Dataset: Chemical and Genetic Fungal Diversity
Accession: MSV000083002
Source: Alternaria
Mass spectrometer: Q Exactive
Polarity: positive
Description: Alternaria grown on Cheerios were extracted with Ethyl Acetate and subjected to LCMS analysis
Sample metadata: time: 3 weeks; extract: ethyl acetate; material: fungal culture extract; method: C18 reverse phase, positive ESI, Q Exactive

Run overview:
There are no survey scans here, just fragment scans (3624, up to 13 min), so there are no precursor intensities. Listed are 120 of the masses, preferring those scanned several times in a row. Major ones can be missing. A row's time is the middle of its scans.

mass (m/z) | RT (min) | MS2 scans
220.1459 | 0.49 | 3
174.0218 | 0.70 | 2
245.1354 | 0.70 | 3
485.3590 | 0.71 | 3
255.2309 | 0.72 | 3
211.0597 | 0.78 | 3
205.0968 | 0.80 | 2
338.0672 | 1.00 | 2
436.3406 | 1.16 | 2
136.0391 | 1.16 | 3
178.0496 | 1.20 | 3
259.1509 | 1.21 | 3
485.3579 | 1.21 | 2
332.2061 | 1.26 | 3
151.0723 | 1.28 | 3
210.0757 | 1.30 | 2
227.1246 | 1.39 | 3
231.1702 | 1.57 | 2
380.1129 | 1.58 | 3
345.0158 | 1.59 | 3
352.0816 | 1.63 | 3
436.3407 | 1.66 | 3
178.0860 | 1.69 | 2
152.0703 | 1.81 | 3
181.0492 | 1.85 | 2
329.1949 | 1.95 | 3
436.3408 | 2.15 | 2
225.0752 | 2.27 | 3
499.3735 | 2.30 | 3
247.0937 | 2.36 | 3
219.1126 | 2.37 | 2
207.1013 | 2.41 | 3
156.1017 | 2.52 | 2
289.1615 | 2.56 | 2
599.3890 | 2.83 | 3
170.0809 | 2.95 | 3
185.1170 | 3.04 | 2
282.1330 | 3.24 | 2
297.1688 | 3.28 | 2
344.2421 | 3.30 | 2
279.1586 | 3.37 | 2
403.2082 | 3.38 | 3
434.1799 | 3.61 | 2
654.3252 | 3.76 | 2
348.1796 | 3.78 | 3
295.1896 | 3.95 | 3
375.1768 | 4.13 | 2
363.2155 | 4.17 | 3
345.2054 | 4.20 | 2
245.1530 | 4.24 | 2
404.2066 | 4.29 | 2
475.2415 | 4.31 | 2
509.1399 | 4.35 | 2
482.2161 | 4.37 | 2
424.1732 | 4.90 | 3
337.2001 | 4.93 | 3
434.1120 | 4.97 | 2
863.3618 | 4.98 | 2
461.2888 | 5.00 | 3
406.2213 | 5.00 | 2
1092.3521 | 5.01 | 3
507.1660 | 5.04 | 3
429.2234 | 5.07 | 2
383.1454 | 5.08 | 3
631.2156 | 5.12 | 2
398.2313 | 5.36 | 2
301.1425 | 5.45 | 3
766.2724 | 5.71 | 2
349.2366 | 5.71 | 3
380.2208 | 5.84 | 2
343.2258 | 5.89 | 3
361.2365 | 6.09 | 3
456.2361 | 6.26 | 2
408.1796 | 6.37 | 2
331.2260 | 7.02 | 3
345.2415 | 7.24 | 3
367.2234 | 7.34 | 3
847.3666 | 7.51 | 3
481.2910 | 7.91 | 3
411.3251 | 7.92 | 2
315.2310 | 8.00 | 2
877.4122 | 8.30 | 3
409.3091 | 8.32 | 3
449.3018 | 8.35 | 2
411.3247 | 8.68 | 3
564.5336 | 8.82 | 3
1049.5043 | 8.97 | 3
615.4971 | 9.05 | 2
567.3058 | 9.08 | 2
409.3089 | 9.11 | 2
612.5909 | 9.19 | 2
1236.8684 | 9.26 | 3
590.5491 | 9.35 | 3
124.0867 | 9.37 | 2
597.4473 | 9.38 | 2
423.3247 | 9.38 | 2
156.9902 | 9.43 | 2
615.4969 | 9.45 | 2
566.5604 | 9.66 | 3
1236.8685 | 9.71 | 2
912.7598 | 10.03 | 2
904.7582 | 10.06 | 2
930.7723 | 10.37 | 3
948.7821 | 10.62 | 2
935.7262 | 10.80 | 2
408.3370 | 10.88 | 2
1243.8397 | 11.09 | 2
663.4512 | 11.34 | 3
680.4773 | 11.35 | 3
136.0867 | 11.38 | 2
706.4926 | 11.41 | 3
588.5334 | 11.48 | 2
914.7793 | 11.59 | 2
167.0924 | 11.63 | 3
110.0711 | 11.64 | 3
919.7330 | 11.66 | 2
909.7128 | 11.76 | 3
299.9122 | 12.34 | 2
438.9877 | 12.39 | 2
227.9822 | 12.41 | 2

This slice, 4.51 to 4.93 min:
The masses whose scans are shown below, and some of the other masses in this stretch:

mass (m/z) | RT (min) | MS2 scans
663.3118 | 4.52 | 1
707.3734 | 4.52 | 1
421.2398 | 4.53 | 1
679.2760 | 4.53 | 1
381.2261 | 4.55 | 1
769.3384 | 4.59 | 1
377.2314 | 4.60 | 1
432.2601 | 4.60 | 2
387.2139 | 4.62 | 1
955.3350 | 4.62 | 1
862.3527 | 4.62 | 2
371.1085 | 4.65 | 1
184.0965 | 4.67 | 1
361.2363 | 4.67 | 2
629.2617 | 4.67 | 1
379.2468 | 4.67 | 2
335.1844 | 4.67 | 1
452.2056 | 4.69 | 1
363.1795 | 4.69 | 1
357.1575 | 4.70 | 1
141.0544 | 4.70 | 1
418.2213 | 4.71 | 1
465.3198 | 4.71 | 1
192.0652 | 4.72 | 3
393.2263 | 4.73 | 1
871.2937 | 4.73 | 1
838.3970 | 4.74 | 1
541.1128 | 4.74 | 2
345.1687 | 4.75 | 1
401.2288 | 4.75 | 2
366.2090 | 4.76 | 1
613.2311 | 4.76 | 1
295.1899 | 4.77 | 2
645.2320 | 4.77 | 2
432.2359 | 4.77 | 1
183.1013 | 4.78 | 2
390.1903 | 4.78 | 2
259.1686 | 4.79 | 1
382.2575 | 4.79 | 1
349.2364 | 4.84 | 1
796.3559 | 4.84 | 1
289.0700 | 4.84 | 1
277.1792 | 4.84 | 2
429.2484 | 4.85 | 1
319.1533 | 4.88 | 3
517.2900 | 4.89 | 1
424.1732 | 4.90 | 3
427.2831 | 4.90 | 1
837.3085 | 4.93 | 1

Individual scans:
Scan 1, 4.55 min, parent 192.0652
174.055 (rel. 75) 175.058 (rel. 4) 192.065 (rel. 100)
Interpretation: Composition C10H10NO3+; not identified further.
Fragment ions:
- 174.055 C10H8NO2+ loss of H2O
- 192.065 precursor

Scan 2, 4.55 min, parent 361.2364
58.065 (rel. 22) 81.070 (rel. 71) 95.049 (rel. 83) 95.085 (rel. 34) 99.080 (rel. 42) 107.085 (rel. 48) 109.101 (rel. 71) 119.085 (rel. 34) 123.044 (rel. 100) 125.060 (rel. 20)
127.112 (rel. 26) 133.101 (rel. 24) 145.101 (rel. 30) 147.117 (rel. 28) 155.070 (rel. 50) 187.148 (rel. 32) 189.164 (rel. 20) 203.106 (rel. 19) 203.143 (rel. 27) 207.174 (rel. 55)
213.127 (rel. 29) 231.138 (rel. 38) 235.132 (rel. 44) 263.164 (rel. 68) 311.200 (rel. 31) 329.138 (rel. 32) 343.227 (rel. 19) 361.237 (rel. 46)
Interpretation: Composition C22H33O4+; not identified further.
Fragment ions:
- 81.070 C6H9+
- 95.049 C6H7O+
- 95.085 C7H11+
- 99.080 C6H11O+
- 107.085 C8H11+
- 109.101 C8H13+
- 119.085 C9H11+
- 123.044 C7H7O2+
- 125.060 C7H9O2+
- 127.112 C8H15O+
- 133.101 C10H13+
- 145.101 C11H13+
- 147.117 C11H15+
- 155.070 C8H11O3+
- 187.148 C14H19+
- 189.164 C14H21+
- 203.106 C13H15O2+
- 203.143 C14H19O+
- 207.174 C14H23O+
- 213.127 C15H17O+
- 231.138 C15H19O2+
- 235.132 C14H19O3+
- 263.164 C16H23O3+ loss of C6H10O
- 311.200 C21H27O2+
- 343.227 C22H31O3+ loss of H2O
- 361.237 precursor

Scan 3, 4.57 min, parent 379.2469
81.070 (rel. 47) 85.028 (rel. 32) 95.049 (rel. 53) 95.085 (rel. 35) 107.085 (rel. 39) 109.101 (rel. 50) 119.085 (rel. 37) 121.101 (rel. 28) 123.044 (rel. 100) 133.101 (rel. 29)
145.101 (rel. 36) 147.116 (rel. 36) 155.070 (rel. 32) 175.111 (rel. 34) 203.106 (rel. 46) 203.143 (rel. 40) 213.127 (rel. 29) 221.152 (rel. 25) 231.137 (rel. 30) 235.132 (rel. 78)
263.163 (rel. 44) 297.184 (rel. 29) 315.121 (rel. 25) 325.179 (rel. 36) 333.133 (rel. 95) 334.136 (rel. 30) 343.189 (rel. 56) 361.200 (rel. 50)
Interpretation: Composition C22H35O5+; not identified further. Likely class: Prenol lipids.
Fragment ions:
- 81.070 C6H9+
- 85.028 C4H5O2+
- 95.049 C6H7O+
- 95.085 C7H11+
- 107.085 C8H11+
- 109.101 C8H13+
- 119.085 C9H11+
- 121.101 C9H13+
- 123.044 C7H7O2+
- 133.101 C10H13+
- 145.101 C11H13+
- 147.116 C11H15+
- 155.070 C8H11O3+
- 175.111 C12H15O+
- 203.106 C13H15O2+
- 203.143 C14H19O+
- 221.152 C14H21O2+
- 231.137 C15H19O2+
- 235.132 C14H19O3+
- 263.163 C16H23O3+
- 297.184 C20H25O2+

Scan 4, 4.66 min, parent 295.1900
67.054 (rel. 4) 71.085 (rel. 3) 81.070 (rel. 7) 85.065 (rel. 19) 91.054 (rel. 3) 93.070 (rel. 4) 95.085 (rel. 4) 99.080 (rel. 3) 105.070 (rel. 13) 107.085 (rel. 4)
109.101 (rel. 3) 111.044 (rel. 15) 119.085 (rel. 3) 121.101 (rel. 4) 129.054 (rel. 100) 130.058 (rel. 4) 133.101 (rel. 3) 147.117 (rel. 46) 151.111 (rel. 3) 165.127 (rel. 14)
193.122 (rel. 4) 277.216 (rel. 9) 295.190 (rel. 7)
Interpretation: Composition C17H27O4+; not identified further.
Fragment ions:
- 67.054 C5H7+
- 81.070 C6H9+
- 85.065 C5H9O+
- 93.070 C7H9+
- 105.070 C8H9+
- 107.085 C8H11+
- 111.044 C6H7O2+
- 121.101 C9H13+
- 129.054 C6H9O3+
- 147.117 C11H15+
- 165.127 C11H17O+
- 295.190 precursor

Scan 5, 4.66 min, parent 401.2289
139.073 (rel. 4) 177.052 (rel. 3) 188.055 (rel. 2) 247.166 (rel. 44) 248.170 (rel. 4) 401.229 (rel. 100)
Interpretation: Likely formula C22H34O5 ([M+Na]+, ion C22H34NaO5+). Likely class: Prenol lipids.
Candidates for C22H34O5 [M+Na]+, with the chance of each:
- Tricycloalternarene 7b, COC1CCC2=C(CC3C(C(C)CCC(O)C(C)(C)O)=CCC3(C)O2)C1=O: 9%
- Tricycloalternarene 7a, COC1CCC(=O)C2=C1OC1(C)CC=C(C(C)CCC(O)C(C)(C)O)C1C2: 7%
- something else: 84%
Fragment ions:
- 139.073 C6H12NaO2+
- 177.052 C8H10NaO3+
- 247.166 C14H24NaO2+
- 401.229 precursor

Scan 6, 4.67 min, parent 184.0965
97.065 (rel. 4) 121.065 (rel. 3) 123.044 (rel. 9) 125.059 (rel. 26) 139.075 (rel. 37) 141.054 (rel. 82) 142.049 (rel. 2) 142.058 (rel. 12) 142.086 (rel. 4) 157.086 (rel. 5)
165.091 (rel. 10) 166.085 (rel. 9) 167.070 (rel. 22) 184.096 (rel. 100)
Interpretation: Composition C9H14NO3+; not identified further.
Fragment ions:
- 97.065 C6H9O+ loss of C3H5NO2
- 123.044 C7H7O2+ loss of C2H7NO
- 125.059 C7H9O2+ loss of C2H5NO
- 139.075 C8H11O2+ loss of CH3NO
- 141.054 C7H9O3+ loss of C2H5N
- 142.086 C7H12NO2+ loss of C2H2O
- 157.086 C8H13O3+ loss of HCN
- 167.070 C9H11O3+ loss of NH3
- 184.096 precursor

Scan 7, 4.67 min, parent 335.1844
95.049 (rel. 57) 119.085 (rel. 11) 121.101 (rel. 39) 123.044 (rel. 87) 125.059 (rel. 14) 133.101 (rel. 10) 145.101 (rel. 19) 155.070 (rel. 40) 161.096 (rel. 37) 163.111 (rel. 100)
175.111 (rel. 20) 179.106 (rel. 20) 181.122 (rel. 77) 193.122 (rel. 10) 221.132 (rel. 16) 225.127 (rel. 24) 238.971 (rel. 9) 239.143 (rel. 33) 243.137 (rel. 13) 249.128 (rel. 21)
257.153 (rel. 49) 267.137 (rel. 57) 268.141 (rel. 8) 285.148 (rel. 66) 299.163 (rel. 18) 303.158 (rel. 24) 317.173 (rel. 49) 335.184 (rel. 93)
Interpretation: Composition C19H27O5+; not identified further.
Fragment ions:
- 95.049 C6H7O+
- 119.085 C9H11+
- 121.101 C9H13+
- 123.044 C7H7O2+
- 125.059 C7H9O2+
- 133.101 C10H13+
- 145.101 C11H13+
- 155.070 C8H11O3+
- 161.096 C11H13O+
- 163.111 C11H15O+
- 175.111 C12H15O+
- 179.106 C11H15O2+
- 181.122 C11H17O2+
- 193.122 C12H17O2+
- 221.132 C17H17+
- 225.127 C16H17O+
- 239.143 C17H19O+
- 243.137 C16H19O2+ loss of C3H8O3
- 249.128 C18H17O+
- 257.153 C17H21O2+ loss of C2H6O3
- 267.137 C18H19O2+
- 285.148 C18H21O3+
- 299.163 C19H23O3+ loss of 2 H2O
- 303.158 C18H23O4+ loss of CH4O
- 317.173 C19H25O4+ loss of H2O
- 335.184 precursor

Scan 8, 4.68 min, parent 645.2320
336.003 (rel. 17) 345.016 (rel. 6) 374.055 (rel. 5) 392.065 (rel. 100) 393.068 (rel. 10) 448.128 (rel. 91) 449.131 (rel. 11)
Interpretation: Tentative composition C33H39O13+. What was isolated is the M+2 isotope of that ion.

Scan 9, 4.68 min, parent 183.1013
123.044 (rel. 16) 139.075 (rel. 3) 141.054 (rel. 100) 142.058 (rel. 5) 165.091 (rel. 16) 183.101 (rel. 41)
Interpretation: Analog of 2-Methyl-5-(prop-1-en-2-yl)cyclohex-3-enone (C=C(C)C1C=CC(C)C(=O)C1); mass difference +31.9898, +O2. Formula C10H14O3, [M+H]+. Most simply two more oxygens, position undetermined. Treat the relationship as a lead only.
Fragment ions:
- 123.044 C7H7O2+ loss of C3H8O
- 139.075 C8H11O2+ loss of C2H4O
- 141.054 C7H9O3+ loss of C3H6
- 165.091 C10H13O2+ loss of H2O
- 183.101 precursor

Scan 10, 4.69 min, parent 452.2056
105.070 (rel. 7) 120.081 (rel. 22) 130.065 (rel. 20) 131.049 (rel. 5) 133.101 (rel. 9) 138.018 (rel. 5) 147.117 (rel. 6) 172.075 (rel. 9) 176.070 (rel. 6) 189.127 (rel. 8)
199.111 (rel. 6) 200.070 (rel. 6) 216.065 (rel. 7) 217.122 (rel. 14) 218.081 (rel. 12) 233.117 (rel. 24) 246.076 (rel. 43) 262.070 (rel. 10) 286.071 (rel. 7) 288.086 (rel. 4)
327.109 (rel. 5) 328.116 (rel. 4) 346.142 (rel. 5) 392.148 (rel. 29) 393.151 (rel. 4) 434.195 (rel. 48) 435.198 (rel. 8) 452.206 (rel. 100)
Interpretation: Composition C26H30NO6+; not identified further.
Fragment ions:
- 105.070 C8H9+
- 120.081 C8H10N+
- 130.065 C9H8N+
- 131.049 C9H7O+
- 133.101 C10H13+
- 138.018 C6H4NO3+
- 147.117 C11H15+
- 172.075 C11H10NO+
- 176.070 C10H10NO2+
- 189.127 C13H17O+
- 199.111 C14H15O+
- 200.070 C12H10NO2+
- 216.065 C12H10NO3+
- 217.122 C14H17O2+
- 218.081 C12H12NO3+
- 233.117 C14H17O3+
- 246.076 C13H12NO4+
- 262.070 C13H12NO5+
- 286.071 C15H12NO5+
- 288.086 C15H14NO5+
- 327.109 C18H17NO5+•
- 328.116 C18H18NO5+
- 346.142 C22H20NO3+
- 392.148 C23H22NO5+ loss of C3H8O
- 434.195 C26H28NO5+ loss of H2O
- 452.206 precursor

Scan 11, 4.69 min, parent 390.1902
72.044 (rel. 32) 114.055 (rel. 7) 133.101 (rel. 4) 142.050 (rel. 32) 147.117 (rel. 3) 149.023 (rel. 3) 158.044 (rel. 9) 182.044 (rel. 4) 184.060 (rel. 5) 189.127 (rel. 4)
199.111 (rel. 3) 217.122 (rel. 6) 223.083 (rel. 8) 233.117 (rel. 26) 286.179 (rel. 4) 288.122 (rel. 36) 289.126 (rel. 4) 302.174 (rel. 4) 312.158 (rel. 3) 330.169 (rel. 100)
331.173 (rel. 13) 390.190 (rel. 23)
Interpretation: Likely formula C21H27NO6 ([M+H]+, ion C21H28NO6+).
Fragment ions:
- 72.044 C3H6NO+
- 114.055 C5H8NO2+
- 142.050 C6H8NO3+
- 158.044 C6H8NO4+
- 182.044 C8H8NO4+
- 184.060 C8H10NO4+
- 217.122 C14H17O2+
- 233.117 C14H17O3+
- 288.122 C16H18NO4+
- 330.169 C19H24NO4+ loss of C2H4O2
- 390.190 precursor

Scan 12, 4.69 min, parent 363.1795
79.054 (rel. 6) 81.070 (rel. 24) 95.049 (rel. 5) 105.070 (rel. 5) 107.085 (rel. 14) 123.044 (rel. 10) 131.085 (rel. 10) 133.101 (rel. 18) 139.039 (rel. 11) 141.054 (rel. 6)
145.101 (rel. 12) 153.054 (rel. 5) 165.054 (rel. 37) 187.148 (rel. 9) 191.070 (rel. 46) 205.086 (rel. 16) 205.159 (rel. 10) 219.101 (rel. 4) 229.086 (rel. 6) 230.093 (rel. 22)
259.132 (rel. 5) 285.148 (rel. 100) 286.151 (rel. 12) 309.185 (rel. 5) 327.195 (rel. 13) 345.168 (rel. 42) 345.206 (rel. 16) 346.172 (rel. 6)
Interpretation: Likely formula C20H26O6 ([M+H]+, ion C20H27O6+).
Fragment ions:
- 79.054 C6H7+
- 81.070 C6H9+
- 95.049 C6H7O+
- 105.070 C8H9+
- 107.085 C8H11+
- 123.044 C7H7O2+
- 131.085 C10H11+
- 133.101 C10H13+
- 139.039 C7H7O3+
- 141.054 C7H9O3+
- 145.101 C11H13+
- 153.054 C8H9O3+
- 165.054 C9H9O3+
- 187.148 C14H19+
- 191.070 C11H11O3+
- 205.086 C12H13O3+
- 205.159 C14H21O+
- 219.101 C13H15O3+
- 229.086 C14H13O3+
- 230.093 C14H14O3+•
- 259.132 C16H19O3+
- 285.148 C18H21O3+ loss of C2H6O3
- 345.168 C20H25O5+ loss of H2O

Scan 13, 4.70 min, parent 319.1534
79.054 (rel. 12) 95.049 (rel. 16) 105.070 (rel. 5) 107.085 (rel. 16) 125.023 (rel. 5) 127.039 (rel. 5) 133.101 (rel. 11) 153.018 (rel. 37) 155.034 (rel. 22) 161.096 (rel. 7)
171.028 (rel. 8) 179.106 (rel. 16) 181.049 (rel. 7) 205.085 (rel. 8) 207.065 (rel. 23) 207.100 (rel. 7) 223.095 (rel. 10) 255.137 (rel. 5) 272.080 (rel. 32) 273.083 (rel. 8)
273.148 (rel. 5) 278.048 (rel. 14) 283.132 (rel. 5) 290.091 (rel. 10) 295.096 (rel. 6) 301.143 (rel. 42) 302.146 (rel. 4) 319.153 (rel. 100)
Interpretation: Likely formula C18H22O5 ([M+H]+, ion C18H23O5+).
Fragment ions:
- 79.054 C6H7+
- 95.049 C6H7O+
- 105.070 C8H9+
- 107.085 C8H11+
- 125.023 C6H5O3+
- 127.039 C6H7O3+
- 133.101 C10H13+
- 153.018 C7H5O4+
- 155.034 C7H7O4+
- 161.096 C11H13O+
- 171.028 C7H7O5+
- 179.106 C11H15O2+
- 181.049 C9H9O4+
- 205.085 C12H13O3+
- 207.065 C11H11O4+
- 207.100 C12H15O3+
- 255.137 C17H19O2+ loss of CH2O2 + H2O
- 273.148 C17H21O3+ loss of CH2O2
- 283.132 C18H19O3+ loss of 2 H2O
- 301.143 C18H21O4+ loss of H2O
- 319.153 precursor

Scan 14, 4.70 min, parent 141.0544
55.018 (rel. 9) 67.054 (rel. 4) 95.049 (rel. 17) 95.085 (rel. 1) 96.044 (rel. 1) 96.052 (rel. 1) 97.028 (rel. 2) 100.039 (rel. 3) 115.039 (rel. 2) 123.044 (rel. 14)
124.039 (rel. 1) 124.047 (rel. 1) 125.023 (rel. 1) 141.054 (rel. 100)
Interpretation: Composition C7H9O3+; not identified further.
Fragment ions:
- 55.018 C3H3O+ loss of C4H6O2
- 67.054 C5H7+ loss of C2H2O3
- 95.049 C6H7O+ loss of CH2O2
- 97.028 C5H5O2+ loss of C2H4O
- 115.039 C5H7O3+ loss of C2H2
- 123.044 C7H7O2+ loss of H2O
- 125.023 C6H5O3+ loss of CH4
- 141.054 precursor

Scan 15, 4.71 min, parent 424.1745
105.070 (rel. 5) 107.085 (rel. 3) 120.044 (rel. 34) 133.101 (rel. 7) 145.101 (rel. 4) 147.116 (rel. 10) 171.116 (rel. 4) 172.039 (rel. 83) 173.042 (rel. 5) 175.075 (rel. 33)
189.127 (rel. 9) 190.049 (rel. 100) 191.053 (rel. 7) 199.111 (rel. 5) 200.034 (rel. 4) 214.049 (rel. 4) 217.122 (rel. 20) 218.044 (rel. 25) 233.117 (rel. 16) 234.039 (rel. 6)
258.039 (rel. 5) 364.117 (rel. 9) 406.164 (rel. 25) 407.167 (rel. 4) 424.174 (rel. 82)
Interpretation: Composition C24H26NO6+; not identified further.
Fragment ions:
- 105.070 C8H9+
- 120.044 C7H6NO+
- 133.101 C10H13+
- 147.116 C11H15+
- 171.116 C13H15+
- 172.039 C10H6NO2+
- 175.075 C11H11O2+
- 189.127 C13H17O+
- 190.049 C10H8NO3+
- 199.111 C14H15O+
- 217.122 C14H17O2+
- 218.044 C11H8NO4+
- 233.117 C14H17O3+
- 234.039 C11H8NO5+
- 258.039 C13H8NO5+
- 364.117 C21H18NO5+ loss of C3H8O
- 406.164 C24H24NO5+ loss of H2O
- 424.174 precursor

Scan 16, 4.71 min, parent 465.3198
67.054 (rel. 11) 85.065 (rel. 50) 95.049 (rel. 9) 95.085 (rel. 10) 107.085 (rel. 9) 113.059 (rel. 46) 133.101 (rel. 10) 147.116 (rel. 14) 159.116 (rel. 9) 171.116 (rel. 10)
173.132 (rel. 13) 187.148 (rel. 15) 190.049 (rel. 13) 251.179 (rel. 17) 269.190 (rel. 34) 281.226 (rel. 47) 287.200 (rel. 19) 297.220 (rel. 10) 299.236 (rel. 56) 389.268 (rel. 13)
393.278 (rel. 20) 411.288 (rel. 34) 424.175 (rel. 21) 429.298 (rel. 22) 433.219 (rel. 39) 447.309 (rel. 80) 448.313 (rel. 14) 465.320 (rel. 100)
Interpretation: Composition C27H45O6+; not identified further.
Fragment ions:
- 67.054 C5H7+
- 85.065 C5H9O+
- 95.049 C6H7O+
- 95.085 C7H11+
- 107.085 C8H11+
- 113.059 C6H9O2+
- 133.101 C10H13+
- 147.116 C11H15+
- 159.116 C12H15+
- 171.116 C13H15+
- 173.132 C13H17+
- 187.148 C14H19+
- 251.179 C19H23+
- 287.200 C19H27O2+
- 299.236 C21H31O+
- 389.268 C24H37O4+ loss of C3H8O2
- 393.278 C27H37O2+
- 411.288 C27H39O3+ loss of 3 H2O
- 429.298 C27H41O4+ loss of 2 H2O
- 447.309 C27H43O5+ loss of H2O
- 465.320 precursor

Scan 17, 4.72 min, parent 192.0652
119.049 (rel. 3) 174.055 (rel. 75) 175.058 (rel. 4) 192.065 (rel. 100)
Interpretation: Composition C10H10NO3+; not identified further.
Fragment ions:
- 119.049 C8H7O+ loss of C2H3NO2
- 174.055 C10H8NO2+ loss of H2O
- 192.065 precursor

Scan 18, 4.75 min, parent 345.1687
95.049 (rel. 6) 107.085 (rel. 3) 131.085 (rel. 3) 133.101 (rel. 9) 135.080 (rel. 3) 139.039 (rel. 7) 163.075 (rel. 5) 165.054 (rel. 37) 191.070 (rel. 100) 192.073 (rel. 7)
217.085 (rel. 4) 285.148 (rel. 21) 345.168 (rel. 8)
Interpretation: Comes out with scan 12, and together they fit one molecule, C20H26O6, as [M+H]+ there and [M+H-H2O]+ here. So this ion is probably C20H25O5+.
Fragment ions:
- 95.049 C6H7O+
- 133.101 C10H13+
- 139.039 C7H7O3+
- 163.075 C10H11O2+
- 165.054 C9H9O3+
- 191.070 C11H11O3+
- 217.085 C13H13O3+
- 285.148 C18H21O3+ loss of C2H4O2
- 345.168 precursor

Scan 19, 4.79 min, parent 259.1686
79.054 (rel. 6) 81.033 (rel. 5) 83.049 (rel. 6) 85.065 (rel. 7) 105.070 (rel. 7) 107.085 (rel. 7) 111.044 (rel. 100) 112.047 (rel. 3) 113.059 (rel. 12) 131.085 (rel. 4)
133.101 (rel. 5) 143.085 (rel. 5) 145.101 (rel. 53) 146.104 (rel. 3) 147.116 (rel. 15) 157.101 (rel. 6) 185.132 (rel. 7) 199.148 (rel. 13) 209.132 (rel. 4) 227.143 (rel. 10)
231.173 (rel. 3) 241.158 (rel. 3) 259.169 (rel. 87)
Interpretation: Composition C17H23O2+; not identified further.
Fragment ions:
- 79.054 C6H7+
- 81.033 C5H5O+
- 83.049 C5H7O+
- 85.065 C5H9O+
- 105.070 C8H9+
- 107.085 C8H11+
- 111.044 C6H7O2+
- 113.059 C6H9O2+
- 133.101 C10H13+
- 143.085 C11H11+
- 145.101 C11H13+
- 147.116 C11H15+
- 157.101 C12H13+
- 185.132 C14H17+ loss of C3H6O2
- 199.148 C15H19+ loss of C2H4O2
- 227.143 C16H19O+ loss of CH4O
- 259.169 precursor

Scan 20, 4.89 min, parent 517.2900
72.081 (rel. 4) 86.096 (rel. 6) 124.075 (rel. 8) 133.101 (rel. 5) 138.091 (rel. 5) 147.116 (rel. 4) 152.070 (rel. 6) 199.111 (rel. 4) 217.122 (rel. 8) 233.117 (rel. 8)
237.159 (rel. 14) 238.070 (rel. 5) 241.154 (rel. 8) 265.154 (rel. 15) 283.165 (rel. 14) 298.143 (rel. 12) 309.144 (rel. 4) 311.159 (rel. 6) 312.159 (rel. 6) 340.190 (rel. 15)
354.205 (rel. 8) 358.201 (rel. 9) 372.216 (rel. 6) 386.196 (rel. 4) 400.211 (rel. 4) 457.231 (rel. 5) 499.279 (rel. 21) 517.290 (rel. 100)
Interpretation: Likely formula C28H40N2O7 ([M+H]+, ion C28H41N2O7+).
Fragment ions:
- 72.081 C4H10N+
- 86.096 C5H12N+
- 124.075 C7H10NO+
- 133.101 C10H13+
- 138.091 C8H12NO+
- 147.116 C11H15+
- 152.070 C8H10NO2+
- 199.111 C14H15O+
- 217.122 C14H17O2+
- 233.117 C14H17O3+
- 237.159 C13H21N2O2+
- 238.070 C11H12NO5+
- 241.154 C12H21N2O3+
- 265.154 C14H21N2O3+
- 283.165 C14H23N2O4+
- 298.143 C18H20NO3+
- 309.144 C15H21N2O5+
- 311.159 C15H23N2O5+
- 312.159 C19H22NO3+
- 340.190 C21H26NO3+
- 354.205 C22H28NO3+
- 358.201 C21H28NO4+
- 372.216 C22H30NO4+
- 386.196 C22H28NO5+
- 400.211 C23H30NO5+
- 457.231 C25H33N2O6+ loss of C3H8O
- 499.279 C28H39N2O6+ loss of H2O
- 517.290 precursor

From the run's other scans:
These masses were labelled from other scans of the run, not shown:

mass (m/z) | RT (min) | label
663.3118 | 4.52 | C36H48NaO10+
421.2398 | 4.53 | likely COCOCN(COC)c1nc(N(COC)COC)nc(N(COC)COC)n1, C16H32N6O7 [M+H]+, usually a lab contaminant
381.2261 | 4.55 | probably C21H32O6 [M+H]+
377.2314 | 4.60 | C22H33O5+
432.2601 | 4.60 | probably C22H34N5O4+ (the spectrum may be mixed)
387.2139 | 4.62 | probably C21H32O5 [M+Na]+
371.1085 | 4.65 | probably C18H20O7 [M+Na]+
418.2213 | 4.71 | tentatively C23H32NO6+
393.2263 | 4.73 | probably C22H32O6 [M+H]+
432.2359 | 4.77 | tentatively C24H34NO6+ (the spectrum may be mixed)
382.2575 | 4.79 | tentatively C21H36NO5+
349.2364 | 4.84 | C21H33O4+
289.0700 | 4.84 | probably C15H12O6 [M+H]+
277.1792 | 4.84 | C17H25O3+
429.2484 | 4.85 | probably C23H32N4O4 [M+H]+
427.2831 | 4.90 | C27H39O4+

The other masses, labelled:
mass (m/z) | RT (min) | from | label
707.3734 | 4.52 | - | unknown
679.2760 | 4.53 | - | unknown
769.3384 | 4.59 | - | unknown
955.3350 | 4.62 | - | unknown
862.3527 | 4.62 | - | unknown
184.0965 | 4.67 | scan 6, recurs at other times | C9H14NO3+ (perhaps background, or a peak's tail)
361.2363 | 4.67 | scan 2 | C22H33O4+
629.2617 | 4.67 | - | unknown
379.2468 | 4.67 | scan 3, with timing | probably [M+H]+ of the molecule that gives 401.2288 (C22H34O5)
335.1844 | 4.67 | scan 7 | C19H27O5+
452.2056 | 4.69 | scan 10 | C26H30NO6+
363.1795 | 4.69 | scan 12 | probably C20H26O6 [M+H]+
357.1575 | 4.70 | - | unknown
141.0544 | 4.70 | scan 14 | C7H9O3+
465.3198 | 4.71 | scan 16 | C27H45O6+
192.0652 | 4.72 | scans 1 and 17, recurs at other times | C10H10NO3+ (perhaps background, or a peak's tail)
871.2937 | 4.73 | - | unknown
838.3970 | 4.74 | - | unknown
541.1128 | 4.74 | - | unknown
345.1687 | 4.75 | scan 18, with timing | probably [M+H-H2O]+ of the molecule that gives 363.1795 (C20H26O6)
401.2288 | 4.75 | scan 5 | probably C22H34O5 [M+Na]+
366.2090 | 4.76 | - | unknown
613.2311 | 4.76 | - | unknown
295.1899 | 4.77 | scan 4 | C17H27O4+
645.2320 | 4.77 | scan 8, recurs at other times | perhaps an isotope peak of C33H39O13+ (perhaps background, or a peak's tail)
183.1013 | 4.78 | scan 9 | probably C10H14O3 [M+H]+
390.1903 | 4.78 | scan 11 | probably C21H27NO6 [M+H]+
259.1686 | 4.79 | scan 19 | C17H23O2+
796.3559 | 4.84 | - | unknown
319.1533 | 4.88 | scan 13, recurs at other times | probably C18H22O5 [M+H]+ (perhaps background, or a peak's tail)
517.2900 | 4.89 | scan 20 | probably C28H40N2O7 [M+H]+
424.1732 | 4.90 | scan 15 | C24H26NO6+
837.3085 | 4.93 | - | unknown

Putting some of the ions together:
- At 4.69 min, 2 masses probably come from one molecule, C20H26O6: 363.1795 [M+H]+ and 345.1687 [M+H-H2O]+.
- At 4.75 min, 2 masses probably come from one molecule, C22H34O5: 401.2288 [M+Na]+ and 379.2468 [M+H]+.